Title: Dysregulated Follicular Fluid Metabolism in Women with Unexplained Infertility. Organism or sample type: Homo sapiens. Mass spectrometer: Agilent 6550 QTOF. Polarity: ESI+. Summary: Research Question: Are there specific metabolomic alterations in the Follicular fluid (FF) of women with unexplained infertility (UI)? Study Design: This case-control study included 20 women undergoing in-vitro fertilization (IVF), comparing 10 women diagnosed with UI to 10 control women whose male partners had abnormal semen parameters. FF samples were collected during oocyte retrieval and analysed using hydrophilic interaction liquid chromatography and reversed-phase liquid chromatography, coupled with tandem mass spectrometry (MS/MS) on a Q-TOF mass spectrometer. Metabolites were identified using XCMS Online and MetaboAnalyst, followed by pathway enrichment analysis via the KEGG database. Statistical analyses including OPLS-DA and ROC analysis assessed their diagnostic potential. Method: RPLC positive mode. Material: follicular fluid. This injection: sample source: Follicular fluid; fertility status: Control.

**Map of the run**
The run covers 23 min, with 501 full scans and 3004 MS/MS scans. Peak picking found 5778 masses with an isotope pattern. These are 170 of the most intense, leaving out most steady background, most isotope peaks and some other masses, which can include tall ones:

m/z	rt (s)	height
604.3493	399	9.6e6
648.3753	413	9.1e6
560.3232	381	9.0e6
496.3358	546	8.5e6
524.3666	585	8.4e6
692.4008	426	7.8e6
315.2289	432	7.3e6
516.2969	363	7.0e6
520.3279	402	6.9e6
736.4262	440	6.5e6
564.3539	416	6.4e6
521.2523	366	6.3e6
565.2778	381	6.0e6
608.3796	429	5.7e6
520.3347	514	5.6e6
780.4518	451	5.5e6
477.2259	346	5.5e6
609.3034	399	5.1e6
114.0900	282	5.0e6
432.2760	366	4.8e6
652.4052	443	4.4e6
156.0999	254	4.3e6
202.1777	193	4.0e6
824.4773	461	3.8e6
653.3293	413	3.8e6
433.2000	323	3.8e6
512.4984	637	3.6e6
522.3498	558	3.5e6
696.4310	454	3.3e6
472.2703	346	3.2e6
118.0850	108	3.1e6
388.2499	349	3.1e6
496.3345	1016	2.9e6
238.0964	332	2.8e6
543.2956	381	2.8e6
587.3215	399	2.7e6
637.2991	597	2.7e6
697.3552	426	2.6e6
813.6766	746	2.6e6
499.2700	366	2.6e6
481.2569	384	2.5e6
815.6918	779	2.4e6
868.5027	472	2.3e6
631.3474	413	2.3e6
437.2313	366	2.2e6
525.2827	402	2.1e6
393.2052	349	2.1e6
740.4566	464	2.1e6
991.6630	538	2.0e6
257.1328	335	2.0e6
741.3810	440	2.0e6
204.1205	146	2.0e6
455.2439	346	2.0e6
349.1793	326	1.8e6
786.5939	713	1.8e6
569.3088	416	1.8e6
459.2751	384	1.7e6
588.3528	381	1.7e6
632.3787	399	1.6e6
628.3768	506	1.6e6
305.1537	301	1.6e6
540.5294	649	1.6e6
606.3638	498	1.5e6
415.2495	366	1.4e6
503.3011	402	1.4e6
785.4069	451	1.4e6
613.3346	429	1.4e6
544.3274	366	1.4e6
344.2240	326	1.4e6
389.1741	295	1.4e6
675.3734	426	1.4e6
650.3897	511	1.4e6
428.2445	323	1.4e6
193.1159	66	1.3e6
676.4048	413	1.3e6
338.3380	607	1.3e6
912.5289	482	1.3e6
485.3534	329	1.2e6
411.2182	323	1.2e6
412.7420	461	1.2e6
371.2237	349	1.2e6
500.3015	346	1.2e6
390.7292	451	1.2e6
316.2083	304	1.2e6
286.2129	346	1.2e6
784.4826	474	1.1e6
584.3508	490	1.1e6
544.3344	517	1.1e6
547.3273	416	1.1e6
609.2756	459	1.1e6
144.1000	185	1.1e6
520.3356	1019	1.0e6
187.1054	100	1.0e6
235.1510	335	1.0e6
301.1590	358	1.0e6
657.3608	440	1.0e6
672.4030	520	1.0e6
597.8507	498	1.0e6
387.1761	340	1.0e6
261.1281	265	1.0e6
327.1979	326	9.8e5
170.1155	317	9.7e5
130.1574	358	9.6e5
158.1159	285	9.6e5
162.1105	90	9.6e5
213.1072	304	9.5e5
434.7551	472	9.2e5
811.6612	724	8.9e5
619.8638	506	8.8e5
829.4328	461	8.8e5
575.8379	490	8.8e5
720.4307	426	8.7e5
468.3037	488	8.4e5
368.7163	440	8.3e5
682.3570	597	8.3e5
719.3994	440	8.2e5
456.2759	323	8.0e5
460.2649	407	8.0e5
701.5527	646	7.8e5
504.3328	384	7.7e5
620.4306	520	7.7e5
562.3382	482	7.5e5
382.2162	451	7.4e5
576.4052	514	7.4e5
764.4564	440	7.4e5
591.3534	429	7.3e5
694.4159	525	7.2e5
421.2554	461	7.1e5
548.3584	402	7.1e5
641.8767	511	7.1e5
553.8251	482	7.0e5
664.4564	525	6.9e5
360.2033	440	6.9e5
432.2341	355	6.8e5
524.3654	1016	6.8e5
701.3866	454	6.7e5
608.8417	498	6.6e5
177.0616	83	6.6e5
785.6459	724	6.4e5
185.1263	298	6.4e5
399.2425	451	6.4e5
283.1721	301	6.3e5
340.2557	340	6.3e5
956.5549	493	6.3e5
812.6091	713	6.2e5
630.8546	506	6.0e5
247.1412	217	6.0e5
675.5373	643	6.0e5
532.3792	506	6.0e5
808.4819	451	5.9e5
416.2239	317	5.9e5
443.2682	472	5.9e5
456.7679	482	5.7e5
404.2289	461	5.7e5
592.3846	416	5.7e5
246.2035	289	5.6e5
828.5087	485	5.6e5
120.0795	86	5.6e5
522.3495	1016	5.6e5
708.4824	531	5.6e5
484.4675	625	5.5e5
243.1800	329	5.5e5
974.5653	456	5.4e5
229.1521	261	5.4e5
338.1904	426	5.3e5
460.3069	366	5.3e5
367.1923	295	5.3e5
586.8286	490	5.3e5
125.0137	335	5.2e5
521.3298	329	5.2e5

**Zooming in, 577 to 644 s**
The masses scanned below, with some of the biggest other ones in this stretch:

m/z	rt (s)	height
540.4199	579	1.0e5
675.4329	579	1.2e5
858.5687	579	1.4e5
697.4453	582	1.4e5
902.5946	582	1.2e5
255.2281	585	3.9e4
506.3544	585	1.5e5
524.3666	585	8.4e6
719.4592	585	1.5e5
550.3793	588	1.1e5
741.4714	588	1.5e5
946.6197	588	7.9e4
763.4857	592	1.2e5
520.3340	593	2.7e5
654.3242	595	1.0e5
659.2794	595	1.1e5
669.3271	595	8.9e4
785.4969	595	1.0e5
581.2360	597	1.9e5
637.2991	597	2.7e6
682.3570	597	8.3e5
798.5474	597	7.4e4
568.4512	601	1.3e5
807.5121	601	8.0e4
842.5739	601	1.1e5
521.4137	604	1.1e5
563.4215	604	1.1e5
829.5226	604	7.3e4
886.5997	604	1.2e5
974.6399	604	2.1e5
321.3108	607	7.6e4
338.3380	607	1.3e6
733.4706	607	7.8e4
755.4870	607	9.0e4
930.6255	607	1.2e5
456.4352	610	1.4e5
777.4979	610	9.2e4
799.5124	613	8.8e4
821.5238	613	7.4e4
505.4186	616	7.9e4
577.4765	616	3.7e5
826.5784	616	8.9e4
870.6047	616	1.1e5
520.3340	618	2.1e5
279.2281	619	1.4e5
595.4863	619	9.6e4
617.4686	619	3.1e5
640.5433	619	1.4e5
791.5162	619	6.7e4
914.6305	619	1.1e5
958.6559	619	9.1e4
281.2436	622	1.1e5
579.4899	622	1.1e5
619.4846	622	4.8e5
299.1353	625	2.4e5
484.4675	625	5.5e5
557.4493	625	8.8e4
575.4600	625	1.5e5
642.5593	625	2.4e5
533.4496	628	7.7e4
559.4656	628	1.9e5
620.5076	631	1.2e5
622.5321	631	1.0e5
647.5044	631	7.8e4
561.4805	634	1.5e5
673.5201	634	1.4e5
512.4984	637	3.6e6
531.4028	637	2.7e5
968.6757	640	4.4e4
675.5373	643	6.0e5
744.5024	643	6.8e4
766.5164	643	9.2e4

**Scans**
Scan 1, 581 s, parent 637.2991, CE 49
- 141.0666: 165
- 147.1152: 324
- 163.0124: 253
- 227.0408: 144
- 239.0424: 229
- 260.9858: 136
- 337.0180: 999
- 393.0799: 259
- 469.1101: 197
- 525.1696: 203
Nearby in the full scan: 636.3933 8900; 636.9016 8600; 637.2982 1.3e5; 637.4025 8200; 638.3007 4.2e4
Peaks explained: 239.0424 C4H17O7P2+, 147.1152 C11H15+, 141.0666 C4H14O3P+. Best ion formula, uncertain: C33H51O8P2+.

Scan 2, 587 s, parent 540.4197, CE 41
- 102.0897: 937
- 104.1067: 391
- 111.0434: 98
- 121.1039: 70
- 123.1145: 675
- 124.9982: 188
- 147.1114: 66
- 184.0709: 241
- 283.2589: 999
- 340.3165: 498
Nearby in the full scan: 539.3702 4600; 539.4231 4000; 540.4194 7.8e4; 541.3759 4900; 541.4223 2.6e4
Best ion formula, uncertain: C31H58NO6+. A better scan would help confirm this. (p = 0.79)

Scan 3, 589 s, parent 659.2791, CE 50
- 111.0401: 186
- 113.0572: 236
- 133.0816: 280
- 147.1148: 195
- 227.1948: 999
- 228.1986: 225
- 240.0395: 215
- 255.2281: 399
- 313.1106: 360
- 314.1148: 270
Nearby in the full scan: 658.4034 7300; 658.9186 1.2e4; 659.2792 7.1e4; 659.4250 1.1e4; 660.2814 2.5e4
Comes out with scan 1, and the two masses fit one molecule, C33H50O8P2, as [M+H]+ there and [M+Na]+ here. That would make the ion C33H50NaO8P2+.

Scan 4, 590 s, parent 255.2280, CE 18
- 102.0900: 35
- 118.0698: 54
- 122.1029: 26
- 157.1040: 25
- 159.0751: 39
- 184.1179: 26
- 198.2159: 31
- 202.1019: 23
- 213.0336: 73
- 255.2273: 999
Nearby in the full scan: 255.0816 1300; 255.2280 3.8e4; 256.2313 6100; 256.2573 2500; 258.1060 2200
No confident match or formula.

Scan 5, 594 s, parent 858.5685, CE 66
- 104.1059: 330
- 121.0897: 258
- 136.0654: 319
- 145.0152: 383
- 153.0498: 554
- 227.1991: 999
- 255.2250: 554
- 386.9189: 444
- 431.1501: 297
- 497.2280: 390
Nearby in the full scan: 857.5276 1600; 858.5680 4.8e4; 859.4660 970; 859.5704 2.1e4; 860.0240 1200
Fragments with one fitting formula: 104.1059 C5H14NO+.

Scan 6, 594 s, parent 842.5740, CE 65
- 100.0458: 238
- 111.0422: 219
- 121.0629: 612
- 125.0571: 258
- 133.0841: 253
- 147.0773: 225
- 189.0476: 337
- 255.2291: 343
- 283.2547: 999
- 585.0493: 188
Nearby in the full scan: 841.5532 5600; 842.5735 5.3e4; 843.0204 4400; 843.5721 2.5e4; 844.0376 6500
Not annotated.

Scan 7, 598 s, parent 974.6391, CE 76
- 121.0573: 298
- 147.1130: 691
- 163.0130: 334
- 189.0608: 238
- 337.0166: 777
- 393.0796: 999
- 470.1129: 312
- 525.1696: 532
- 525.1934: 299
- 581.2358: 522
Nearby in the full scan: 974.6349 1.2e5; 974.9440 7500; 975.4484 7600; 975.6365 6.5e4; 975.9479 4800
Unknown.

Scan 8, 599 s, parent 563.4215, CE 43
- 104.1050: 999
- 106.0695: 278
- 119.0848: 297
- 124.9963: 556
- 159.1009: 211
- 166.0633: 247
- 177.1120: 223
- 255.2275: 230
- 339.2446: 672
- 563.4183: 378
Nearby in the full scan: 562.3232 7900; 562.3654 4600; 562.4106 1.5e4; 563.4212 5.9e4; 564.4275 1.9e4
Fragments with one fitting formula: 159.1009 C8H15O3+, 119.0848 C9H11+.

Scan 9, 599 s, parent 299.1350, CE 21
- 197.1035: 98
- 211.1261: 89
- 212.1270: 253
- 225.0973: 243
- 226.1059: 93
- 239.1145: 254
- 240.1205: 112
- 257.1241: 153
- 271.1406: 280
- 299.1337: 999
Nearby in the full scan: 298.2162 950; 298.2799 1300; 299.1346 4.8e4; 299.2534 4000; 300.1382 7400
Ranked ion formulas (unconfirmed): C10H24N2O6P+, score 0.08. Precursor loses CO to 271.1406, C2H2O to 257.1241, C2H4O2 to 239.1145.

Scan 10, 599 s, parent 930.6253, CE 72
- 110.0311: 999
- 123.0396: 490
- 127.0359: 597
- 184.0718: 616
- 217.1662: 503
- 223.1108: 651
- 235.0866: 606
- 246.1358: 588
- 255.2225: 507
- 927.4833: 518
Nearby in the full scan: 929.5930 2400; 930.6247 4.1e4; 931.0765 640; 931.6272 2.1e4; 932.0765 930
Unassigned.

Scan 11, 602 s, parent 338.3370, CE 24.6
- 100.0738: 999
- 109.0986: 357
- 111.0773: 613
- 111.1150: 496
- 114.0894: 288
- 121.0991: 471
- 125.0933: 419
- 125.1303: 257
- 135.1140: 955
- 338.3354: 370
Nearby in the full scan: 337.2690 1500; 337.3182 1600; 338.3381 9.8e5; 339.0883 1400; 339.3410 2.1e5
Best ion formula, uncertain: C22H44NO+. A better scan would help confirm this. Much of the strong signal is not assigned to this ion.

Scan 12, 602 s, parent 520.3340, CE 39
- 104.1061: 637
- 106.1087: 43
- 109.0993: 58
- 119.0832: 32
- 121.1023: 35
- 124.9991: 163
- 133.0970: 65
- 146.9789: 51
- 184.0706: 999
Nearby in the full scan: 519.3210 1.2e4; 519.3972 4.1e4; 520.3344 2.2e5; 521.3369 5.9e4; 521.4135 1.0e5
Fragment formulas: 124.9991 C2H6O4P+, 109.0993 C8H13+, 104.1061 C5H14NO+. Likely formula C26H50NO7P ([M+H]+, ion C26H51NO7P+). (p = 0.82) Class: Glycerophospholipids.

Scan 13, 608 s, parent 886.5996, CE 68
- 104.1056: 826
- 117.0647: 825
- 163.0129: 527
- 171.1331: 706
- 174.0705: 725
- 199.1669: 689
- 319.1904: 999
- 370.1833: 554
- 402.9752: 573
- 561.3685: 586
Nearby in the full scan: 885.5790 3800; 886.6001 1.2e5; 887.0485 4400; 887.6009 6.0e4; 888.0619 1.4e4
Fragments with one fitting formula: 117.0647 C4H9N2O2+, 104.1056 C5H14NO+.

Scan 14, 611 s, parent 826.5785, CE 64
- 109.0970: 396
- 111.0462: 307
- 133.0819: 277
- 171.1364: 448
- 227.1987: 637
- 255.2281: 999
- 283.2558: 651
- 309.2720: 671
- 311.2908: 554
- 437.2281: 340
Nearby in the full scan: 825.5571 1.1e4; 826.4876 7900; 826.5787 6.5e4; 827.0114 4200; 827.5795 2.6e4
No annotation.

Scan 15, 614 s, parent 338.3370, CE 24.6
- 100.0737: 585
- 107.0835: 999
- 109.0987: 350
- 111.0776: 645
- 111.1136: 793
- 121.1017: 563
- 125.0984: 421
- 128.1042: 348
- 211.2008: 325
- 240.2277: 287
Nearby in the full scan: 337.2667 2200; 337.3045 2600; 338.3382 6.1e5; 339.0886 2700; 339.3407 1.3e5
Composition C22H44NO+; not identified further. A better scan would help confirm this. Much of the strong signal is not assigned to this ion.

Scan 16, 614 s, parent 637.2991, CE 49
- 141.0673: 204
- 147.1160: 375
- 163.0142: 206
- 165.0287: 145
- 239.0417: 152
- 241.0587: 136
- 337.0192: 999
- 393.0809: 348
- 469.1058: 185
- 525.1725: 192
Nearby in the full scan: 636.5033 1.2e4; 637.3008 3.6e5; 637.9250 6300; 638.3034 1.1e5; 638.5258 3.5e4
Peaks explained: 393.0809 C15H23O8P2+, 163.0142 C5H8O4P+, 147.1160 C11H15+, 141.0673 C4H14O3P+. Best ion formula, uncertain: C33H51O8P2+. (p = 0.70).
Chance of each structure for C33H50O8P2 [M+H]+: CC(C)(C)c1ccc(OP2(=O)OCC3(CO2)COP(=O)(Oc2ccc(C(C)(C)C)cc2C(C)(C)C)OC3)c(C(C)(C)C)c1, p=25% | CC(C)(C)c1cccc(C(C)(C)C)c1OP1(=O)OCC2(CO1)COP(=O)(Oc1c(C(C)(C)C)cccc1C(C)(C)C)OC2 (in silico), p=7% | other, p=68%

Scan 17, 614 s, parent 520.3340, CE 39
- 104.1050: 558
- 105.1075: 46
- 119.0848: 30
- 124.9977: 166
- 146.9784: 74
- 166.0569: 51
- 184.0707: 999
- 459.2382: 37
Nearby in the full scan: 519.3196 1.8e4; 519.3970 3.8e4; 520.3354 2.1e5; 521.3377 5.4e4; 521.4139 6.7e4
Composition C26H51NO7P+; not identified further. (p = 0.96) Class: Glycerophospholipids. A better scan would help confirm this.

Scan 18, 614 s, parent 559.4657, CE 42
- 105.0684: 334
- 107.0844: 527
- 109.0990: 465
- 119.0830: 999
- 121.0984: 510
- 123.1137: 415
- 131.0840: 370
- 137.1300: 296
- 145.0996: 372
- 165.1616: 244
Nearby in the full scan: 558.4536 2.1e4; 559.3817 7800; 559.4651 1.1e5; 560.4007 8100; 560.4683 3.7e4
Fragments with one fitting formula: 165.1616 C12H21+, 145.0996 C11H13+, 131.0840 C10H11+, 107.0844 C8H11+, 105.0684 C8H9+.

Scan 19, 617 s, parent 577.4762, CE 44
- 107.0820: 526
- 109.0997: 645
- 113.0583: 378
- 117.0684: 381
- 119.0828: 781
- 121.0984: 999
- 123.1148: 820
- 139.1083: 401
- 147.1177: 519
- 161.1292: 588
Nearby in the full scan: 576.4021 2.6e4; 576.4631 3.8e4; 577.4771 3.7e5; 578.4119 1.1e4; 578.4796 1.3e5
Fragments with one fitting formula: 117.0684 C9H9+, 109.0997 C8H13+.

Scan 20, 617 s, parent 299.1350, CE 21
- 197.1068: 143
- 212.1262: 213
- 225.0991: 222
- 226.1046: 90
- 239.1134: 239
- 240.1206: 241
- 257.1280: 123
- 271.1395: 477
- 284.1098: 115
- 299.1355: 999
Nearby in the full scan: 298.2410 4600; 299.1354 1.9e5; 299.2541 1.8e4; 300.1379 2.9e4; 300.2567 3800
Best ion formula, uncertain: C17H19N2O3+. A better scan would help confirm this.

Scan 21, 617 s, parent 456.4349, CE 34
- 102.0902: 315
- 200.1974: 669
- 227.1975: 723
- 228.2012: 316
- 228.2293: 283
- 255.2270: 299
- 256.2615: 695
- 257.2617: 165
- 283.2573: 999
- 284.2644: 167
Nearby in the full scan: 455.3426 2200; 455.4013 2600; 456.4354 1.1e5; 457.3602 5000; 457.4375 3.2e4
Not annotated.

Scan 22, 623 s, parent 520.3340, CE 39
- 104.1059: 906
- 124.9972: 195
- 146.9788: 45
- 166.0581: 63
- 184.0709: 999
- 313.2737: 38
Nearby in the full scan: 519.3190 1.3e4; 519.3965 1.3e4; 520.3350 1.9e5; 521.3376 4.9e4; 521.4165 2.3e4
Likely formula C26H50NO7P ([M+H]+, ion C26H51NO7P+). (p = 0.80) Class: Glycerophospholipids. A better scan would help confirm this.

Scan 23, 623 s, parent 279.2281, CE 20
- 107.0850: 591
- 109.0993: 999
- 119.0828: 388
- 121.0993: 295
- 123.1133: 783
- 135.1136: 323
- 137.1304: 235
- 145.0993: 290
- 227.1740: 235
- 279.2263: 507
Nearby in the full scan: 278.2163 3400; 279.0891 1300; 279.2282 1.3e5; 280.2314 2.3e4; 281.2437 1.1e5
Fragments with one fitting formula: 137.1304 C10H17+, 121.0993 C9H13+, 109.0993 C8H13+.

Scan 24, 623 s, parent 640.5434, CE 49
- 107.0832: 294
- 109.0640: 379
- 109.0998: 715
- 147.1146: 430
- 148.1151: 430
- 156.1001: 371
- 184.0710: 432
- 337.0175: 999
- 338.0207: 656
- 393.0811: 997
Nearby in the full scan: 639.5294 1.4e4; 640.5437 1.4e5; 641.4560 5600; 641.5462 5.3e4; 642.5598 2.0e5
Fragments with one fitting formula: 109.0998 C8H13+.

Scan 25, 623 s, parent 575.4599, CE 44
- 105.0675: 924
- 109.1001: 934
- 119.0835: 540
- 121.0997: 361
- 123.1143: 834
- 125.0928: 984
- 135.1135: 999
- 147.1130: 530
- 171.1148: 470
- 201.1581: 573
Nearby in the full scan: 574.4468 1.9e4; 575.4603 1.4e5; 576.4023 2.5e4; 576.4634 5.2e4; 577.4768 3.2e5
Fragments with one fitting formula: 171.1148 C13H15+, 121.0997 C9H13+, 109.1001 C8H13+.

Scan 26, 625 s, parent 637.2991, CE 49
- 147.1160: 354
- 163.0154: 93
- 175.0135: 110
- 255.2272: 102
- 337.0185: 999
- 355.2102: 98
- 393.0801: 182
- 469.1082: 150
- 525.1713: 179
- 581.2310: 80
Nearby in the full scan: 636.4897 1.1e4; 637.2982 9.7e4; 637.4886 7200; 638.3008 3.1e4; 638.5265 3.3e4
Tentatively Neomycin, NCC1OC(OC2C(CO)OC(OC3C(O)C(N)CC(N)C3OC3OC(CN)C(O)C(O)C3N)C2O)C(N)C(O)C1O or a related isomer (C23H46N6O13, [M+Na]+). A better scan would help confirm this. (p = 0.54)

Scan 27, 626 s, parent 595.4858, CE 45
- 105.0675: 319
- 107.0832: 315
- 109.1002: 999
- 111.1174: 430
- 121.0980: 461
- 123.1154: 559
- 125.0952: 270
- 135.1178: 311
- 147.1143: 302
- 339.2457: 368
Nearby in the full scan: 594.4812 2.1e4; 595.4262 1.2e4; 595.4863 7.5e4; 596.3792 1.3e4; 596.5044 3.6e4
Fragments with one fitting formula: 125.0952 C8H13O+, 123.1154 C9H15+, 109.1002 C8H13+.

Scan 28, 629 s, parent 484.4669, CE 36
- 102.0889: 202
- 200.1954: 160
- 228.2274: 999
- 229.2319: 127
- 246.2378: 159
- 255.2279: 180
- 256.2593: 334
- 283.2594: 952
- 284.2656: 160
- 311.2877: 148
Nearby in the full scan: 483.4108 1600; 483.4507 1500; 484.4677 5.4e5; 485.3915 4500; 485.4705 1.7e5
Best ion formula, uncertain: C30H62NO3+. A better scan would help confirm this. Much of the strong signal is not assigned to this ion.

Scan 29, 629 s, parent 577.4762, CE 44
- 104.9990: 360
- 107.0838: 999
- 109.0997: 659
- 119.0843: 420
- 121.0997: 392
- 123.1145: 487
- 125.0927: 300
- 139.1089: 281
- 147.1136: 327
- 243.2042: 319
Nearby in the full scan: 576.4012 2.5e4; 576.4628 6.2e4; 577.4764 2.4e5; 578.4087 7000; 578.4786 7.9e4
Fragments with one fitting formula: 121.0997 C9H13+, 119.0843 C9H11+, 109.0997 C8H13+, 107.0838 C8H11+.

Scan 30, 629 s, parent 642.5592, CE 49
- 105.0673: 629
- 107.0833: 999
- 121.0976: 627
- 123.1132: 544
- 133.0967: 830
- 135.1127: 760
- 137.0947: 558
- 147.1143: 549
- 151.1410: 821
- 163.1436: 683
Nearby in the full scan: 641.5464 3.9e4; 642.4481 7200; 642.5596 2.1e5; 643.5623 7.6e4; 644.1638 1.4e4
Best ion formula, uncertain: C38H76NO6+. A better scan would help confirm this. Much of the strong signal is not assigned to this ion.

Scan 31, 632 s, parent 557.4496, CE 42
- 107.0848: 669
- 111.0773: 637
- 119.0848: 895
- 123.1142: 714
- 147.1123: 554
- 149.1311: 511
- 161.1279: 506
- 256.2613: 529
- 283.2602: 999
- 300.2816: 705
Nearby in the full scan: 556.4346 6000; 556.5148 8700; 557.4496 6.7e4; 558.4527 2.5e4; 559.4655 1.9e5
Best ion formula, uncertain: C36H61O4+. A better scan would help confirm this. Much of the strong signal is not assigned to this ion.

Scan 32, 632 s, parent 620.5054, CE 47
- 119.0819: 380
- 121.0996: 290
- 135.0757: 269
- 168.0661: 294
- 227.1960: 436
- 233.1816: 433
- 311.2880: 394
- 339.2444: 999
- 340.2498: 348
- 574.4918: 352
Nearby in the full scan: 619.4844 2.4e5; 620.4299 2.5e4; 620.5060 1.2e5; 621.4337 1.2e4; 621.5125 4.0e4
Fragments with one fitting formula: 121.0996 C9H13+.

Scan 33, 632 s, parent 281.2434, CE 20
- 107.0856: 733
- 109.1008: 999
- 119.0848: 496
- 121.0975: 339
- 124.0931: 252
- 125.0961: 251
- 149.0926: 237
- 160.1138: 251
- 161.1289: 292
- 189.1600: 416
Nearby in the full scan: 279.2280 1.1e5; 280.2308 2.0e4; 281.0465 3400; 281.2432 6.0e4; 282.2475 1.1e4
No annotation.

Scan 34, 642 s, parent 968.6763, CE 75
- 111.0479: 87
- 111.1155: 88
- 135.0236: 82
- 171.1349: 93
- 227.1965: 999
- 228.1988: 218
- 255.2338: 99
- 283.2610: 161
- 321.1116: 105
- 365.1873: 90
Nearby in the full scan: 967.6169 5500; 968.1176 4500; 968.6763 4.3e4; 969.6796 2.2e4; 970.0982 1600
Fragments with one fitting formula: 111.1155 C8H15+.

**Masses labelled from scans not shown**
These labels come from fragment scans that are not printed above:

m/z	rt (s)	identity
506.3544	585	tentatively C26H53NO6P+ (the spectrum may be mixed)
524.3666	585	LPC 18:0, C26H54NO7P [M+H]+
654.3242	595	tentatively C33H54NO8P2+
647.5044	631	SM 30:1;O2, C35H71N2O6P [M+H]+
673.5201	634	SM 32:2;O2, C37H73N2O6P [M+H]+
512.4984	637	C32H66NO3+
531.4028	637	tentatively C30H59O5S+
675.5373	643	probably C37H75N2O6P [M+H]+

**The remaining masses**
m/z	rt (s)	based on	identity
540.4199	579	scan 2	tentatively C31H58NO6+
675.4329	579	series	likely an ethoxylated polymer, one of a series with steps of C2H4O
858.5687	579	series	likely an ethoxylated polymer, one of a series with steps of C2H4O
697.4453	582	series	likely an ethoxylated polymer, one of a series with steps of C2H4O
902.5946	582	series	likely an ethoxylated polymer, one of a series with steps of C2H4O
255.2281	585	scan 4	unknown
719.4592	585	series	likely an ethoxylated polymer, one of a series with steps of C2H4O
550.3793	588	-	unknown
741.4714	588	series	likely an ethoxylated polymer, one of a series with steps of C2H4O
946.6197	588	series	likely an ethoxylated polymer, one of a series with steps of C2H4O
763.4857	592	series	likely an ethoxylated polymer, one of a series with steps of C2H4O
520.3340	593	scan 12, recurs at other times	probably C26H50NO7P [M+H]+ (perhaps background, or a peak's tail)
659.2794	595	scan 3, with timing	tentatively C33H50NaO8P2+, though it may just be [M+2Na-H]+ of the molecule that gives 637.2991 (tentatively Neomycin or an isomer)
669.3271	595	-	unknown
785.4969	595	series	likely an ethoxylated polymer, one of a series with steps of C2H4O
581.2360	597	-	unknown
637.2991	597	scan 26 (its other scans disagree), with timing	tentatively Neomycin or an isomer, C23H46N6O13 [M+Na]+, though it may just be [M+H]+ of the molecule that gives 654.3242 (tentatively C33H50O8P2)
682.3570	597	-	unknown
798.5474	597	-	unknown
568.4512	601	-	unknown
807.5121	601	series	likely an ethoxylated polymer, one of a series with steps of C2H4O
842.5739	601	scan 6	unknown
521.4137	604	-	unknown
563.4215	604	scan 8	unknown
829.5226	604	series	likely an ethoxylated polymer, one of a series with steps of C2H4O
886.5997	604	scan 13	unknown
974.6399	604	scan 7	unknown
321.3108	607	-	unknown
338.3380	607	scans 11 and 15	tentatively C22H44NO+ (the spectrum may be mixed)
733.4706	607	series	likely an ethoxylated polymer, one of a series with steps of C2H4O
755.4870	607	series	likely an ethoxylated polymer, one of a series with steps of C2H4O
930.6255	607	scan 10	unknown
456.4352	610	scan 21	unknown
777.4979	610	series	likely an ethoxylated polymer, one of a series with steps of C2H4O
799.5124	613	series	likely an ethoxylated polymer, one of a series with steps of C2H4O
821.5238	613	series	likely an ethoxylated polymer, one of a series with steps of C2H4O
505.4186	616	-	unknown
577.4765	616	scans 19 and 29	unknown
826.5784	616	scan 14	unknown
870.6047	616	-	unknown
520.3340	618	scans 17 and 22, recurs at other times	probably C26H50NO7P [M+H]+ (perhaps background, or a peak's tail)
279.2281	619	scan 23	unknown
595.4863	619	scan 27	unknown
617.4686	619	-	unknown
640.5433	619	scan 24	unknown
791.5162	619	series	likely an ethoxylated polymer, one of a series with steps of C2H4O
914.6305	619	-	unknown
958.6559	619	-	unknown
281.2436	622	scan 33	unknown
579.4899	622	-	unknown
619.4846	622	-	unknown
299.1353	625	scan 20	tentatively C17H19N2O3+
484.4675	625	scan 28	tentatively C30H62NO3+ (the spectrum may be mixed)
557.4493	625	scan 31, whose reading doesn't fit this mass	unknown
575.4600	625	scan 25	unknown
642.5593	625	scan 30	tentatively C38H76NO6+ (the spectrum may be mixed)
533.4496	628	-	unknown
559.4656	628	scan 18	unknown
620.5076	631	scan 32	unknown
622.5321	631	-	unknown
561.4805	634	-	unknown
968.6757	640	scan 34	unknown
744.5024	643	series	likely an ethoxylated polymer, one of a series with steps of C2H4O
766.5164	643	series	likely an ethoxylated polymer, one of a series with steps of C2H4O